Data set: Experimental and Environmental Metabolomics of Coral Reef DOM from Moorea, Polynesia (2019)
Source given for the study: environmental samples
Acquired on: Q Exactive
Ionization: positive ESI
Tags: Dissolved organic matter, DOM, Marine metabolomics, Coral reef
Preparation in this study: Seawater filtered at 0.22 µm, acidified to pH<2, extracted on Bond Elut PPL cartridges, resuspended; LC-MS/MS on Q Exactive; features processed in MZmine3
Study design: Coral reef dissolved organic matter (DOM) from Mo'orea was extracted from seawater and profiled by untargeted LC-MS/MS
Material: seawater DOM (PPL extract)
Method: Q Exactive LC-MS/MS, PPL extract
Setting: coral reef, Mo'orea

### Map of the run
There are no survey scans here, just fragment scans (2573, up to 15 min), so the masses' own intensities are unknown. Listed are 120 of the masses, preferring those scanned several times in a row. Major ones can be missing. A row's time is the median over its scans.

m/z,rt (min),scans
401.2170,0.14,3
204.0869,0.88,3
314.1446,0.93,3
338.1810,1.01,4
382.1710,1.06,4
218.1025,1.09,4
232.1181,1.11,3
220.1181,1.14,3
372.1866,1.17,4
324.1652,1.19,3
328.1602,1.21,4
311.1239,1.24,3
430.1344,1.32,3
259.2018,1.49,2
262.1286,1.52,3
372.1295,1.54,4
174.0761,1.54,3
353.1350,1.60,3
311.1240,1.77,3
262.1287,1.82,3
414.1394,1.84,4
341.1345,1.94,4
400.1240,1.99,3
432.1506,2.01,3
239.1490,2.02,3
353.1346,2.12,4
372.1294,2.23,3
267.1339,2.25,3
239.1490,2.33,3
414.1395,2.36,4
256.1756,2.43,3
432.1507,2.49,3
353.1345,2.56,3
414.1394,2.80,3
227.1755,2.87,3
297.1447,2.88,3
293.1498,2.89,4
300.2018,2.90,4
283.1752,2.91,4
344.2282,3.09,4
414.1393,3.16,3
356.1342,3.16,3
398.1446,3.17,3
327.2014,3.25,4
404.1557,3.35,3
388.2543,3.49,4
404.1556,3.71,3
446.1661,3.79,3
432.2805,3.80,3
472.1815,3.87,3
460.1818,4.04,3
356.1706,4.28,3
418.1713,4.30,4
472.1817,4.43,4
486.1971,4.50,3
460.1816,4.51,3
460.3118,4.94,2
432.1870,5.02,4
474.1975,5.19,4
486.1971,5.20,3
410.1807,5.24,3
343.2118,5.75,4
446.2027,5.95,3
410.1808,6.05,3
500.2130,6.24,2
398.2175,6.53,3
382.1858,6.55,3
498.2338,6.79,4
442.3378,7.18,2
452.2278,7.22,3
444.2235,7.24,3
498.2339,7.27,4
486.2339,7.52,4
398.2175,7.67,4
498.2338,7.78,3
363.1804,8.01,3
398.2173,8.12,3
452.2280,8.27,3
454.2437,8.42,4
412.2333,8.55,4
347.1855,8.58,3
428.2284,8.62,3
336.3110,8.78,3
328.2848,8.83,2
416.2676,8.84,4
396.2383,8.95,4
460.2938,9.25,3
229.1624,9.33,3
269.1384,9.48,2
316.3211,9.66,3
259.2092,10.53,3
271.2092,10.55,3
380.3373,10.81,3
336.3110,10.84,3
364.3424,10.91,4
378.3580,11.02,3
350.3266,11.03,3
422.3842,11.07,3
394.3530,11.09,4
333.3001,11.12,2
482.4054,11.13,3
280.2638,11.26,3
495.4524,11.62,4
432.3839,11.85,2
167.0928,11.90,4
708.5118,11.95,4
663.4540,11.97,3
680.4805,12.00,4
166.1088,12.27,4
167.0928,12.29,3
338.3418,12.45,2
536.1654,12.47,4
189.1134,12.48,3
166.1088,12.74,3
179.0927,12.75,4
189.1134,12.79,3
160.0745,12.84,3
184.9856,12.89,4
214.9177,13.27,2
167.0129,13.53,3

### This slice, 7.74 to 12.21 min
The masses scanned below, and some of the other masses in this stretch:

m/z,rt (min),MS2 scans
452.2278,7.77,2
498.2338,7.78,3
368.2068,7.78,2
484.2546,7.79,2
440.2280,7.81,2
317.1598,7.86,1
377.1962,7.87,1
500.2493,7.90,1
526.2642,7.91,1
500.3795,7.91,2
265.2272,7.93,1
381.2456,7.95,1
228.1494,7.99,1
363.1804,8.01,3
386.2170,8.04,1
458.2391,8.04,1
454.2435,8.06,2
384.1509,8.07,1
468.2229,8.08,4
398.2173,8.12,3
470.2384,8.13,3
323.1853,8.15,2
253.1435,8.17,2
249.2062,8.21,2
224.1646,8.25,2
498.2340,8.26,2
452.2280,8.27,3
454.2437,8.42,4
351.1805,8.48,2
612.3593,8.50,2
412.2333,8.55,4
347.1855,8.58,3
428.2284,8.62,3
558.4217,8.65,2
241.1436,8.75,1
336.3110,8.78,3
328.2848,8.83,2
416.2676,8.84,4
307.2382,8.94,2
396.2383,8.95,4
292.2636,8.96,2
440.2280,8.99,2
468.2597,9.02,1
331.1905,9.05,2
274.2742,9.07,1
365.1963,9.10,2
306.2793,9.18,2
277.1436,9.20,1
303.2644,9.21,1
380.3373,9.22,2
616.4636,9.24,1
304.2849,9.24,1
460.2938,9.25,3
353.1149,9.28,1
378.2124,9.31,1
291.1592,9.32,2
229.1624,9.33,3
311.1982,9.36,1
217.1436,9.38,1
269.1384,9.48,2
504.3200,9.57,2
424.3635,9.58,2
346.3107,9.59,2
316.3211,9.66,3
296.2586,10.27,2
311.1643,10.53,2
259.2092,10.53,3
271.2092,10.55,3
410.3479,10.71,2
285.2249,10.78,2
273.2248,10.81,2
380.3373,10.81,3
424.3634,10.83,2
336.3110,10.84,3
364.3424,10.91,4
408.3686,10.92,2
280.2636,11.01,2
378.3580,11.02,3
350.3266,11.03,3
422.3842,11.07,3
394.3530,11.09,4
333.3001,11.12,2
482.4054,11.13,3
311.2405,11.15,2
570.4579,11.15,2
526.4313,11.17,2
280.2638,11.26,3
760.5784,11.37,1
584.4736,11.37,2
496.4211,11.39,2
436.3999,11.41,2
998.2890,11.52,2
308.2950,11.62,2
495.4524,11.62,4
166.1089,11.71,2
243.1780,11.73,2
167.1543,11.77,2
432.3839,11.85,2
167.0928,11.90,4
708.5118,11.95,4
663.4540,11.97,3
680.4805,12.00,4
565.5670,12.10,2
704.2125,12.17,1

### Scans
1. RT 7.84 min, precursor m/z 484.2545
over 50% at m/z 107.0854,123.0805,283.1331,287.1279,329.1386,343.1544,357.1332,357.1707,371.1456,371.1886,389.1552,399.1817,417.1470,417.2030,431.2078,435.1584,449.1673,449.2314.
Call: Ion formula C24H38NO9+; adduct and structure open. This scan alone may not settle the call.

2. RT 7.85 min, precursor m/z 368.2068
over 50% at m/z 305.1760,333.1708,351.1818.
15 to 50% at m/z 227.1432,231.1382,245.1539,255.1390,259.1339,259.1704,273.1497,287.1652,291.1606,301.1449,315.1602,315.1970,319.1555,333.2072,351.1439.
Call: Assigned product ions: 333.1708 C19H25O5+, 305.1760 C18H25O4+, 287.1652 C18H23O3+. Likely formula C19H26O6 ([M+NH4]+, ion C19H30NO6+). Confidence 0.95.

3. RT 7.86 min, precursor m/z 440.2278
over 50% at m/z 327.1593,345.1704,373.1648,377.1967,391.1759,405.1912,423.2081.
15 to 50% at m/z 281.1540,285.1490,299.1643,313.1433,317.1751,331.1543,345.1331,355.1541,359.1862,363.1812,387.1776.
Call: Assigned ions: 405.1912 C22H29O7+, 373.1648 C21H25O6+, 345.1704 C20H25O5+. Likely formula C22H30O8 ([M+NH4]+, ion C22H34NO8+). Confidence 0.95.

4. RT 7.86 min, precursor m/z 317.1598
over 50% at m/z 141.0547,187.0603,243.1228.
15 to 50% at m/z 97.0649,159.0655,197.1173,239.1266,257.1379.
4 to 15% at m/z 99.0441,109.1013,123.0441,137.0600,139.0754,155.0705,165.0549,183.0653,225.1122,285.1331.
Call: Losses from the precursor: CH4O to 285.1331, C2H4O2 to 257.1379. Assigned ions: 243.1228 C12H19O5+, 141.0547 C7H9O3+. Likely formula C15H24O7 ([M+H]+, ion C15H25O7+). Confidence 0.90.

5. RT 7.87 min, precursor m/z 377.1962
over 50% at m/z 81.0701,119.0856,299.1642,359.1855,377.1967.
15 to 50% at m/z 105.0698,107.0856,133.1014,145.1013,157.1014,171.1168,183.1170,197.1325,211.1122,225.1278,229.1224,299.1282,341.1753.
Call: Losses from the precursor: H2O to 359.1855, 2 H2O to 341.1753, C6H12O6 to 197.1325. Ion formula C21H29O6+; adduct and structure open. This scan alone may not settle the call. Confidence 0.98.

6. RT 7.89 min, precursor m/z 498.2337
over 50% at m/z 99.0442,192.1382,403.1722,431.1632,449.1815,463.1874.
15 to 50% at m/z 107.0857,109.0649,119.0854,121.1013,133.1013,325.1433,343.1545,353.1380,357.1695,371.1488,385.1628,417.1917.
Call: Peaks explained: 449.1815 C23H29O9+, 192.1382 C12H18NO+. Ion formula C24H36NO10+; adduct and structure open. Confidence 0.99.

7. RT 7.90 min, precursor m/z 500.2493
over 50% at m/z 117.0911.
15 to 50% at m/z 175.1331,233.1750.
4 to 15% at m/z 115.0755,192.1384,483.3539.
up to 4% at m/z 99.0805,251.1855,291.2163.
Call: Ion formula probably C24H38NO10+. This scan alone may not settle the call. Confidence 0.76.

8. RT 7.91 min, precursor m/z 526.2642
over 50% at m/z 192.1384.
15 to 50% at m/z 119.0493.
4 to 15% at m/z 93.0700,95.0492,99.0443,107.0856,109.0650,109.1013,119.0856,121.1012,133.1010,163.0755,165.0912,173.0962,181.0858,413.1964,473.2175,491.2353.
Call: Assigned ions: 192.1384 C12H18NO+, 133.1010 C10H13+, 119.0493 C8H7O+, 107.0856 C8H11+, 95.0492 C6H7O+, 93.0700 C7H9+. Ion formula probably C26H40NO10+. Confidence 0.82.

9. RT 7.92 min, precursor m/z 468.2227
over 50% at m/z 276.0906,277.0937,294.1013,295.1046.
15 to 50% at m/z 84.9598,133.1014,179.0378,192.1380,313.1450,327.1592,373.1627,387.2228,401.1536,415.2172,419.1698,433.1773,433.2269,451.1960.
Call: Losses from the precursor: NH3 to 451.1960. Ion formula C23H34NO9+; adduct and structure open. This scan alone may not settle the call. Confidence 0.98.

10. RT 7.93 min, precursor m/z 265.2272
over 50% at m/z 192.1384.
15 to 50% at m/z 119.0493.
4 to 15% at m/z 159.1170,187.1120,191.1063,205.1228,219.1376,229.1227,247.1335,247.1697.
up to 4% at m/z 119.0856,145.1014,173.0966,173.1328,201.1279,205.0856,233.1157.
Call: Ion formula probably C16H29N2O+. The call may need more than this one scan. Confidence 0.60.

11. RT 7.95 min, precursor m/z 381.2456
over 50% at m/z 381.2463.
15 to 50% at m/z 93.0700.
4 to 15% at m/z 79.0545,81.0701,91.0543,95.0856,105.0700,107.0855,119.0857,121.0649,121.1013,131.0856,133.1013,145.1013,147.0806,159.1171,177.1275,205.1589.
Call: Small ions: 121.1013 C9H13+, 105.0700 C8H9+, 95.0856 C7H11+, 93.0700 C7H9+, 81.0701 C6H9+. Tentative formulas, best first: C22H37O3S+, score 0.40.

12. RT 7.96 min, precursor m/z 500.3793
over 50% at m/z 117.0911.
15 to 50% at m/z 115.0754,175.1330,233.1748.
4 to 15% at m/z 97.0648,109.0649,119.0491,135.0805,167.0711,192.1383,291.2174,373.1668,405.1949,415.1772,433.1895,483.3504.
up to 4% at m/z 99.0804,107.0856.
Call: Fragment formulas: 175.1330 C9H19O3+, 117.0911 C6H13O2+. [M+NH4]+ of C24H50O9, probably PPG (8), CC(O)COC(C)COC(C)COC(C)COC(C)COC(C)COC(C)COC(C)CO. Confidence 0.73.
Ranked candidates for C24H50O9 [M+NH4]+:
  PPG (8), CC(O)COC(C)COC(C)COC(C)COC(C)COC(C)COC(C)COC(C)CO (0.73)
  OCCCOCCCOCCCOCCCOCCCOCCCOCCCOCCCO (0.05)
  CC(O)COC(C)COC(C)COC(C)COCC(C)OCC(C)OCC(C)OCC(C)O (0.04)
  none of these (0.18)

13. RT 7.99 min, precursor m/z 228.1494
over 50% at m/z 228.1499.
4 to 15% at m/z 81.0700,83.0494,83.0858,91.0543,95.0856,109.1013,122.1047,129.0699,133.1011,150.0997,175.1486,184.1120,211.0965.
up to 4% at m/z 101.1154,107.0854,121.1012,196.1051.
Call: Assigned product ions: 184.1120 C13H14N+, 95.0856 C7H11+, 81.0700 C6H9+. Ion formula probably C14H18N3+.

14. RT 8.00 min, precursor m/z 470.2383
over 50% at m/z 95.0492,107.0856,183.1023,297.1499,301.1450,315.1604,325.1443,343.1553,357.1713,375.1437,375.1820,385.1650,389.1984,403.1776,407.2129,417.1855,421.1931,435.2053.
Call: Assigned product ions: 385.1650 C22H25O6+, 375.1437 C20H23O7+, 343.1553 C20H23O5+, 183.1023 C10H15O3+. Ion formula C23H36NO9+; adduct and structure open.

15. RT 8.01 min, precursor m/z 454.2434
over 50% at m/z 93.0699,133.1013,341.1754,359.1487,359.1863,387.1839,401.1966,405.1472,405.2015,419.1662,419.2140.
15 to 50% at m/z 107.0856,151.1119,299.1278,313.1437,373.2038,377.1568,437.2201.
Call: Likely formula C23H32O8 ([M+NH4]+, ion C23H36NO8+). Confidence 0.96.

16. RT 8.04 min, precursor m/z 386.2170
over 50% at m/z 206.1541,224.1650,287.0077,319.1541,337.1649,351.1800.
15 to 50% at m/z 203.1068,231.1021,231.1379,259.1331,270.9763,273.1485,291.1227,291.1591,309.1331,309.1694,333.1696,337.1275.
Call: Losses from the precursor: H2O + NH3 to 351.1800, C6H10O5 to 224.1650, C6H12O6 to 206.1541. Peaks explained: 351.1800 C19H27O6+, 224.1650 C13H22NO2+, 206.1541 C13H20NO+. Likely formula C19H31NO7 ([M+H]+, ion C19H32NO7+). Confidence 0.85.

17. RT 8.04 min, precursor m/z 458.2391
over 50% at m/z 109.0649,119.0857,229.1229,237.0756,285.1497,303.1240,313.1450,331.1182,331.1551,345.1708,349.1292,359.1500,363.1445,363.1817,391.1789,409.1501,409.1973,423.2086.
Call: Assigned ions: 363.1445 C19H23O7+, 359.1500 C20H23O6+, 345.1708 C20H25O5+, 331.1551 C19H23O5+, 237.0756 C12H13O5+, 119.0857 C9H11+. Ion formula C22H36NO9+; adduct and structure open. Confidence 0.99.

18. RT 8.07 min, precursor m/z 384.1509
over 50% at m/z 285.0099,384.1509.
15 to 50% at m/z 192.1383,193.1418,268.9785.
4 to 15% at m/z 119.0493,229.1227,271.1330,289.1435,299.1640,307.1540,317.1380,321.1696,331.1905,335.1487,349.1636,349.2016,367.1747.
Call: Likely siloxane background ion. This scan alone may not settle the call. Confidence 0.93.

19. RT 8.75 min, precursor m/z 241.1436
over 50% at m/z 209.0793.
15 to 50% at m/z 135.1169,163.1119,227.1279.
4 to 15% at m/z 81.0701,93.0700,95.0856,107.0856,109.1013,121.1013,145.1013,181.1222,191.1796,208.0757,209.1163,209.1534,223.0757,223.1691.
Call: Losses from the precursor: C6H10O4 to 95.0856. Peaks explained: 227.1279 C12H19O4+, 163.1119 C11H15O+, 135.1169 C10H15+, 121.1013 C9H13+, 107.0856 C8H11+, 95.0856 C7H11+. Likely formula C13H20O4 ([M+H]+, ion C13H21O4+).

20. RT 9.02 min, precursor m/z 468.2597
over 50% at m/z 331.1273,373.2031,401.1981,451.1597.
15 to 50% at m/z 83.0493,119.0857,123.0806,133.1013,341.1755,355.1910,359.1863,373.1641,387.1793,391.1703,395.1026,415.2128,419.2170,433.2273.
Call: Fragment formulas: 415.2128 C24H31O6+, 341.1755 C21H25O4+. Ion formula C24H38NO8+; adduct and structure open. Confidence 0.99.

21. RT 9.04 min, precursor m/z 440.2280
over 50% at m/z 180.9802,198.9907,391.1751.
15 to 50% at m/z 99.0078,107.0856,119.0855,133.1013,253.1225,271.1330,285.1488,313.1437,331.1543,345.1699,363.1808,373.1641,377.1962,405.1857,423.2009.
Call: Losses from the precursor: NH3 to 423.2009. Assigned product ions: 391.1751 C21H27O7+, 373.1641 C21H25O6+, 345.1699 C20H25O5+. Likely formula C22H30O8 ([M+NH4]+, ion C22H34NO8+). Confidence 0.99.

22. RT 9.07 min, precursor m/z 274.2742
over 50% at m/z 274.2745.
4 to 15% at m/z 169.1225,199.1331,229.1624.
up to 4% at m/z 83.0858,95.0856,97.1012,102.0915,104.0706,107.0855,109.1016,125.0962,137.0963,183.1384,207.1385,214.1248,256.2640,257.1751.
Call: Ion formula C16H36NO2+; adduct and structure open. This scan alone may not settle the call.

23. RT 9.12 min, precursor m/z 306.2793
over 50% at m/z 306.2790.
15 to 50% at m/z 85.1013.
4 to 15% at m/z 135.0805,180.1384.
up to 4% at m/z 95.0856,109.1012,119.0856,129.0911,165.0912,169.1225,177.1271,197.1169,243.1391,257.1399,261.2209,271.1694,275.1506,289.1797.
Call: Losses from the precursor: C2H7N to 261.2209. Peaks explained: 180.1384 C11H18NO+, 85.1013 C6H13+. Likely formula C20H35NO ([M+H]+, ion C20H36NO+). Confidence 0.74.

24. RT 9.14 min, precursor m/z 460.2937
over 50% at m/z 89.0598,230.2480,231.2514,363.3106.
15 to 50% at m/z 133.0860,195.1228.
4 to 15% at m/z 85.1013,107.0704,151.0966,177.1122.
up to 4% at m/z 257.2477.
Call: Ion formula C20H46NO8S+; adduct and structure open. Confidence 0.97. Likely class: Organic sulfuric acids and derivatives. This scan alone may not settle the call.

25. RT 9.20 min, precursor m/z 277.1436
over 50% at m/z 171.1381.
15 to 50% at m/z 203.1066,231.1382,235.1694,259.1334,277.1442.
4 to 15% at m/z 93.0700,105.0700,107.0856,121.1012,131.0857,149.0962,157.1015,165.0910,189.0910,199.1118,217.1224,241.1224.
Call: Losses from the precursor: H2O to 259.1334, CH2O2 to 231.1382, C2H4O2 to 217.1224, C6H10O4 to 131.0857. Peaks explained: 259.1334 C16H19O3+, 231.1382 C15H19O2+. Ion formula C16H21O4+; adduct and structure open.

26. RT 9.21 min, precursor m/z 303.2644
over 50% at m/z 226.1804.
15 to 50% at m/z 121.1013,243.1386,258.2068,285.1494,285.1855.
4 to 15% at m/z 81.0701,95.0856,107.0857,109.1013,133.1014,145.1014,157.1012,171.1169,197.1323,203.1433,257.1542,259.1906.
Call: Losses from the precursor: C2H7N to 258.2068. Ion formula probably C16H35N2O3+. Another ion of the same compound would help confirm this. Confidence 0.71.

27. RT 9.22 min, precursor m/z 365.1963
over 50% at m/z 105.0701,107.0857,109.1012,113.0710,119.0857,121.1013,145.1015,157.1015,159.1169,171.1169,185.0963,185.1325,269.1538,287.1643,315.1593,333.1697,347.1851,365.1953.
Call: Losses from the precursor: H2O to 347.1851, CH4O to 333.1697, C6H12O6 to 185.1325. Fragment formulas: 171.1169 C13H15+, 159.1169 C12H15+, 119.0857 C9H11+, 107.0857 C8H11+. Likely formula C20H28O6 ([M+H]+, ion C20H29O6+). Confidence 0.89.

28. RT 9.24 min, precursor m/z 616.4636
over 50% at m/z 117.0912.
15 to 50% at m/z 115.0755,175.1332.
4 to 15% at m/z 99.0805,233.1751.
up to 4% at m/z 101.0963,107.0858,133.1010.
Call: Assigned product ions: 233.1751 C12H25O4+, 175.1332 C9H19O3+, 117.0912 C6H13O2+, 115.0755 C6H11O2+, 99.0805 C6H11O+. [M+NH4]+ of C30H62O11; probably PPG (10), CC(O)COC(C)COC(C)COC(C)COC(C)COC(C)COC(C)COC(C)COC(C)COC(C)CO or a near isomer. Confidence 0.86.
Ranked candidates for C30H62O11 [M+NH4]+:
  PPG (10), CC(O)COC(C)COC(C)COC(C)COC(C)COC(C)COC(C)COC(C)COC(C)COC(C)CO (0.22)
  none of these (0.78)

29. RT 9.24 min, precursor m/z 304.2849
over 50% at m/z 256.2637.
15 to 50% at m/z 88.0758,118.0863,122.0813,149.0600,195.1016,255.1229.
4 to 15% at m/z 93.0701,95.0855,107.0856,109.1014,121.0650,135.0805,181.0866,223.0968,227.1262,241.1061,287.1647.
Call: Peaks explained: 256.2637 C16H34NO+, 122.0813 C4H12NO3+, 118.0863 C5H12NO2+, 107.0856 C8H11+, 93.0701 C7H9+, 88.0758 C4H10NO+. Ion formula probably C17H38NO3+. Confidence 0.84.

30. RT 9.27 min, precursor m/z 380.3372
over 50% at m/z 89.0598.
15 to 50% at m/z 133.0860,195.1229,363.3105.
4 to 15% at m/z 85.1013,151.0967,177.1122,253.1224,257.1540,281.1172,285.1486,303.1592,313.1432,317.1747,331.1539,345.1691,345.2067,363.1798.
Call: Losses from the precursor: NH3 to 363.3105. [M+NH4]+ of C20H42O5; probably 3,6,9,12-Tetraoxatetracosan-1-ol, CCCCCCCCCCCCOCCOCCOCCOCCO or a near isomer. Confidence 0.86.
Ranked candidates for C20H42O5 [M+NH4]+:
  3,6,9,12-Tetraoxatetracosan-1-ol, CCCCCCCCCCCCOCCOCCOCCOCCO (0.36)
  none of these (0.64)

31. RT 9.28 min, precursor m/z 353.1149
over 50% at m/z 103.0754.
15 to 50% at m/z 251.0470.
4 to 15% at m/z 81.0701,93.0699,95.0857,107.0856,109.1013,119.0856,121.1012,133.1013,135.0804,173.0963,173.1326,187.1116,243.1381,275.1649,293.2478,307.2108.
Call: Ion formula probably C17H22O6P+. This scan alone may not settle the call. Confidence 0.72.
Ranked candidates for C17H21O6P [M+H]+:
  COCCOCCOP(=O)(Oc1ccccc1)Oc1ccccc1 (in silico) (0.12)
  none of these (0.88)

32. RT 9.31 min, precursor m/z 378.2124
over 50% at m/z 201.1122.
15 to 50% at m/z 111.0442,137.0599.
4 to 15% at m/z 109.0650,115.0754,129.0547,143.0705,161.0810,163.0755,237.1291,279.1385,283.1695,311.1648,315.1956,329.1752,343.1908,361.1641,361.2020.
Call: Likely formula C17H28O8 ([M+NH4]+, ion C17H32NO8+). This scan alone may not settle the call. Confidence 0.93.
Ranked candidates for C17H28O8 [M+NH4]+:
  COC(=O)CCCCC(=O)OCCCCOC(=O)CCCCC(=O)O (in silico) (0.07)
  O=C(O)CCCCCC(=O)OCCCCOC(=O)CCCCC(=O)O (in silico) (0.04)
  none of these (0.89)

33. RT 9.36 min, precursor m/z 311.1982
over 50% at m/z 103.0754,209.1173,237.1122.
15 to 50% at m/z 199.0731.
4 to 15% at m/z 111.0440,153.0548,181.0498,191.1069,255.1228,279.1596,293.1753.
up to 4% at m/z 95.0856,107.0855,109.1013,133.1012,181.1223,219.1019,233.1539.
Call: Small ions: 153.0548 C8H9O3+, 111.0440 C6H7O2+, 103.0754 C5H11O2+.

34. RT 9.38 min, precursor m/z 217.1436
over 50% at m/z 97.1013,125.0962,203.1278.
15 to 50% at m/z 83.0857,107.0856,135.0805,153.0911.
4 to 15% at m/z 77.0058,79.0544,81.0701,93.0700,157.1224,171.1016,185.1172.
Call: Assigned product ions: 125.0962 C8H13O+, 97.1013 C7H13+. [M+H]+ of C11H20O4, probably Dimethyl azelate, COC(=O)CCCCCCCC(=O)OC. Confidence 0.71.
Ranked candidates for C11H20O4 [M+H]+:
  Dimethyl azelate, COC(=O)CCCCCCCC(=O)OC (0.71)
  10-Methoxy-10-oxodecanoic acid, COC(=O)CCCCCCCCC(=O)O (0.04)
  none of these (0.25)

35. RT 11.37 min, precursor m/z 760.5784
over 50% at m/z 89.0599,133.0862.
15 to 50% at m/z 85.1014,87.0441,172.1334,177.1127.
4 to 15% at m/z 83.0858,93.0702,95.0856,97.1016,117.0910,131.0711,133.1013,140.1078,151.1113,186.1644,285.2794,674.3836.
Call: Peaks explained: 133.0862 C6H13O3+, 89.0599 C4H9O2+. Ion formula probably C38H82NO13+. Confidence 0.87. Likely class: Organooxygen compounds.

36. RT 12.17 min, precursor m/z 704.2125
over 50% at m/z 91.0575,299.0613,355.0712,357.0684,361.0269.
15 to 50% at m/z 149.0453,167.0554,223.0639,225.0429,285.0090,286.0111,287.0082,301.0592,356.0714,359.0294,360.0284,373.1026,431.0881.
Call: No annotation.

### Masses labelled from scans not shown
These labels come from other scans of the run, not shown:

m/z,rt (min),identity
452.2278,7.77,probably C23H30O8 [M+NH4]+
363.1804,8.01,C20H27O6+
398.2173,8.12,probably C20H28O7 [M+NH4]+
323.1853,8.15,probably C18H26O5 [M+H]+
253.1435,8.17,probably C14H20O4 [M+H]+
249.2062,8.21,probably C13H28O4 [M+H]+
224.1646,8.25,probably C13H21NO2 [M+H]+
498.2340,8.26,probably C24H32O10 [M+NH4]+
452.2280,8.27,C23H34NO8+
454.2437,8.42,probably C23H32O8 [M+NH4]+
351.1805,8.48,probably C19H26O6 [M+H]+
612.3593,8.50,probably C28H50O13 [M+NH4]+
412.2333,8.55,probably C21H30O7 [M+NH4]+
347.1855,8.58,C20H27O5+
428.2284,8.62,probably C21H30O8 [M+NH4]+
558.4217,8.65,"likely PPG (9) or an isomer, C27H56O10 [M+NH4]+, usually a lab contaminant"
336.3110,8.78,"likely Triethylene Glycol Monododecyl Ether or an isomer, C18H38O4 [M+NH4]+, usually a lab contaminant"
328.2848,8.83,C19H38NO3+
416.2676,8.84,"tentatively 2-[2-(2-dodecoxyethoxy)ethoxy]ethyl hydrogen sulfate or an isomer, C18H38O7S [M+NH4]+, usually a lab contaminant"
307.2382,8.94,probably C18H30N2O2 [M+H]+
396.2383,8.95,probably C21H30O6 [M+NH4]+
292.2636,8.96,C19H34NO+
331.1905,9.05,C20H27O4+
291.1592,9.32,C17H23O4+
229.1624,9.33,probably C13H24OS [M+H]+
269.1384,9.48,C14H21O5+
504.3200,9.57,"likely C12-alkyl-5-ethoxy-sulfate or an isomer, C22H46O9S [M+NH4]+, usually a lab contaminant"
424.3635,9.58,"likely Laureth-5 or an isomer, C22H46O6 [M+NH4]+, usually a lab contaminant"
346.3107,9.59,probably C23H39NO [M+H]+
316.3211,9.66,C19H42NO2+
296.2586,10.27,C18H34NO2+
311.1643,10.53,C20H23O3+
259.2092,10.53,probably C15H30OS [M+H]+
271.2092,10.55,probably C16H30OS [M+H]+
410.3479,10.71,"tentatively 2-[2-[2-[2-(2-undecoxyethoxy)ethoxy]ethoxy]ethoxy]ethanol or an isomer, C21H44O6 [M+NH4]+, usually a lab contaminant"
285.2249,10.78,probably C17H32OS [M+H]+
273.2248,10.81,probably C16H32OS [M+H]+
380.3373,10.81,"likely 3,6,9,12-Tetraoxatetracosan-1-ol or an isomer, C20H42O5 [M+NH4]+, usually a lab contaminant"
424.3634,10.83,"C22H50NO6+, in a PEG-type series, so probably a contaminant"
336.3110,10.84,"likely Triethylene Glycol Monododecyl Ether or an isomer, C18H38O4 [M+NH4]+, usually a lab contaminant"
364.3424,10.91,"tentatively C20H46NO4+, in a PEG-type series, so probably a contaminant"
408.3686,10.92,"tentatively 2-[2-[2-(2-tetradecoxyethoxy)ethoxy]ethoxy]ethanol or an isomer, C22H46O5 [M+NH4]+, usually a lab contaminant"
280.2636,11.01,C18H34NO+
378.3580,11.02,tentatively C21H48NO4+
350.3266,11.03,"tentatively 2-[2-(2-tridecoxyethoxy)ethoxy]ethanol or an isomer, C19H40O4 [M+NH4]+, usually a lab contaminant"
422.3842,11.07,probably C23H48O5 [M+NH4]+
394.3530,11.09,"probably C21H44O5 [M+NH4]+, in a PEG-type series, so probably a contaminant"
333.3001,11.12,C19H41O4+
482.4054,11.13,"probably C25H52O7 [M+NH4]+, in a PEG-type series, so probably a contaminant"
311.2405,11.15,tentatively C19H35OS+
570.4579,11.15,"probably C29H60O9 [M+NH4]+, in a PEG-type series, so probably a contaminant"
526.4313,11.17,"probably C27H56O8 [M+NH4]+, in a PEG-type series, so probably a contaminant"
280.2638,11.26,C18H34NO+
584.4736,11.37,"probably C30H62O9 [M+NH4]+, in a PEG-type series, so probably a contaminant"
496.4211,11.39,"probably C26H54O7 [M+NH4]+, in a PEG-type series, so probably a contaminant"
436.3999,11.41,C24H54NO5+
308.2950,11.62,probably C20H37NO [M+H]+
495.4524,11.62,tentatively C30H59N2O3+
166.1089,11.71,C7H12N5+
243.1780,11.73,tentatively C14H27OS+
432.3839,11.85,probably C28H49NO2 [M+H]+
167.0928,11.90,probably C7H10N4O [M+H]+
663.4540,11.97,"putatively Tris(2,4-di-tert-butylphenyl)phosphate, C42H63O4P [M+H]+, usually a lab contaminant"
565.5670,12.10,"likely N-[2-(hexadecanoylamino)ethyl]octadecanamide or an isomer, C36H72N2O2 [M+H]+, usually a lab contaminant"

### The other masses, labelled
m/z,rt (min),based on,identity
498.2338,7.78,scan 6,C24H36NO10+
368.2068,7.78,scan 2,probably C19H26O6 [M+NH4]+
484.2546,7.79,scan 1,probably C24H38NO9+
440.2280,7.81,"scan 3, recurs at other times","probably C22H30O8 [M+NH4]+ (perhaps background, or a peak's tail)"
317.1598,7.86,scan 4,probably C15H24O7 [M+H]+
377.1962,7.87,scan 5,probably C21H29O6+
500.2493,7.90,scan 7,tentatively C24H38NO10+
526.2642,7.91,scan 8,tentatively C26H40NO10+
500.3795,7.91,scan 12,"likely PPG (8), C24H50O9 [M+NH4]+, usually a lab contaminant"
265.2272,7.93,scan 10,tentatively C16H29N2O+
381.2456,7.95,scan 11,unlabelled
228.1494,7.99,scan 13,tentatively C14H18N3+
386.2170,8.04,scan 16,probably C19H31NO7 [M+H]+
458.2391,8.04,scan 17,C22H36NO9+
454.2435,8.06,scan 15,probably C23H32O8 [M+NH4]+
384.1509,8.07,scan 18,probably a siloxane background ion
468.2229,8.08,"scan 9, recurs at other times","probably C23H34NO9+ (perhaps background, or a peak's tail)"
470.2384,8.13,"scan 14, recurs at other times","probably C23H36NO9+ (perhaps background, or a peak's tail)"
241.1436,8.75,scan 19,probably C13H20O4 [M+H]+
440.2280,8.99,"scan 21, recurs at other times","probably C22H30O8 [M+NH4]+ (perhaps background, or a peak's tail)"
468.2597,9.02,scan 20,C24H38NO8+
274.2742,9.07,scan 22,probably C16H36NO2+
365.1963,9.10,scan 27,probably C20H28O6 [M+H]+
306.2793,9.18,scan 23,probably C20H35NO [M+H]+
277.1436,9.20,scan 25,probably C16H21O4+
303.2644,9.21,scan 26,tentatively C16H35N2O3+
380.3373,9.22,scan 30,"likely 3,6,9,12-Tetraoxatetracosan-1-ol or an isomer, C20H42O5 [M+NH4]+, usually a lab contaminant"
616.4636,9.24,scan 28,"likely PPG (10) or an isomer, C30H62O11 [M+NH4]+, usually a lab contaminant"
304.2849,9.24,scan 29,tentatively C17H38NO3+
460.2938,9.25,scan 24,"probably C20H46NO8S+, in a PEG-type series, so probably a contaminant"
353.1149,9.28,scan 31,tentatively C17H22O6P+
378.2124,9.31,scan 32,probably C17H28O8 [M+NH4]+
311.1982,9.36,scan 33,unlabelled
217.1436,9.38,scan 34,"likely Dimethyl azelate, C11H20O4 [M+H]+"
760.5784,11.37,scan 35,"tentatively C38H82NO13+, in a PEG-type series, so probably a contaminant"
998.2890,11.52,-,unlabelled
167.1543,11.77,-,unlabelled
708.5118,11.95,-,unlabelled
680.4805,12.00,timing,"probably [M+NH4]+ of the molecule that gives 663.4540 (putatively Tris(2,4-di-tert-butylphenyl)phosphate), usually a lab contaminant"
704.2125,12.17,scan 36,unlabelled

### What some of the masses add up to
- At 11.97 min, 2 masses probably come from one molecule, putatively Tris(2,4-di-tert-butylphenyl)phosphate (C42H63O4P), usually a lab contaminant: 663.4540 [M+H]+ and 680.4805 [M+NH4]+.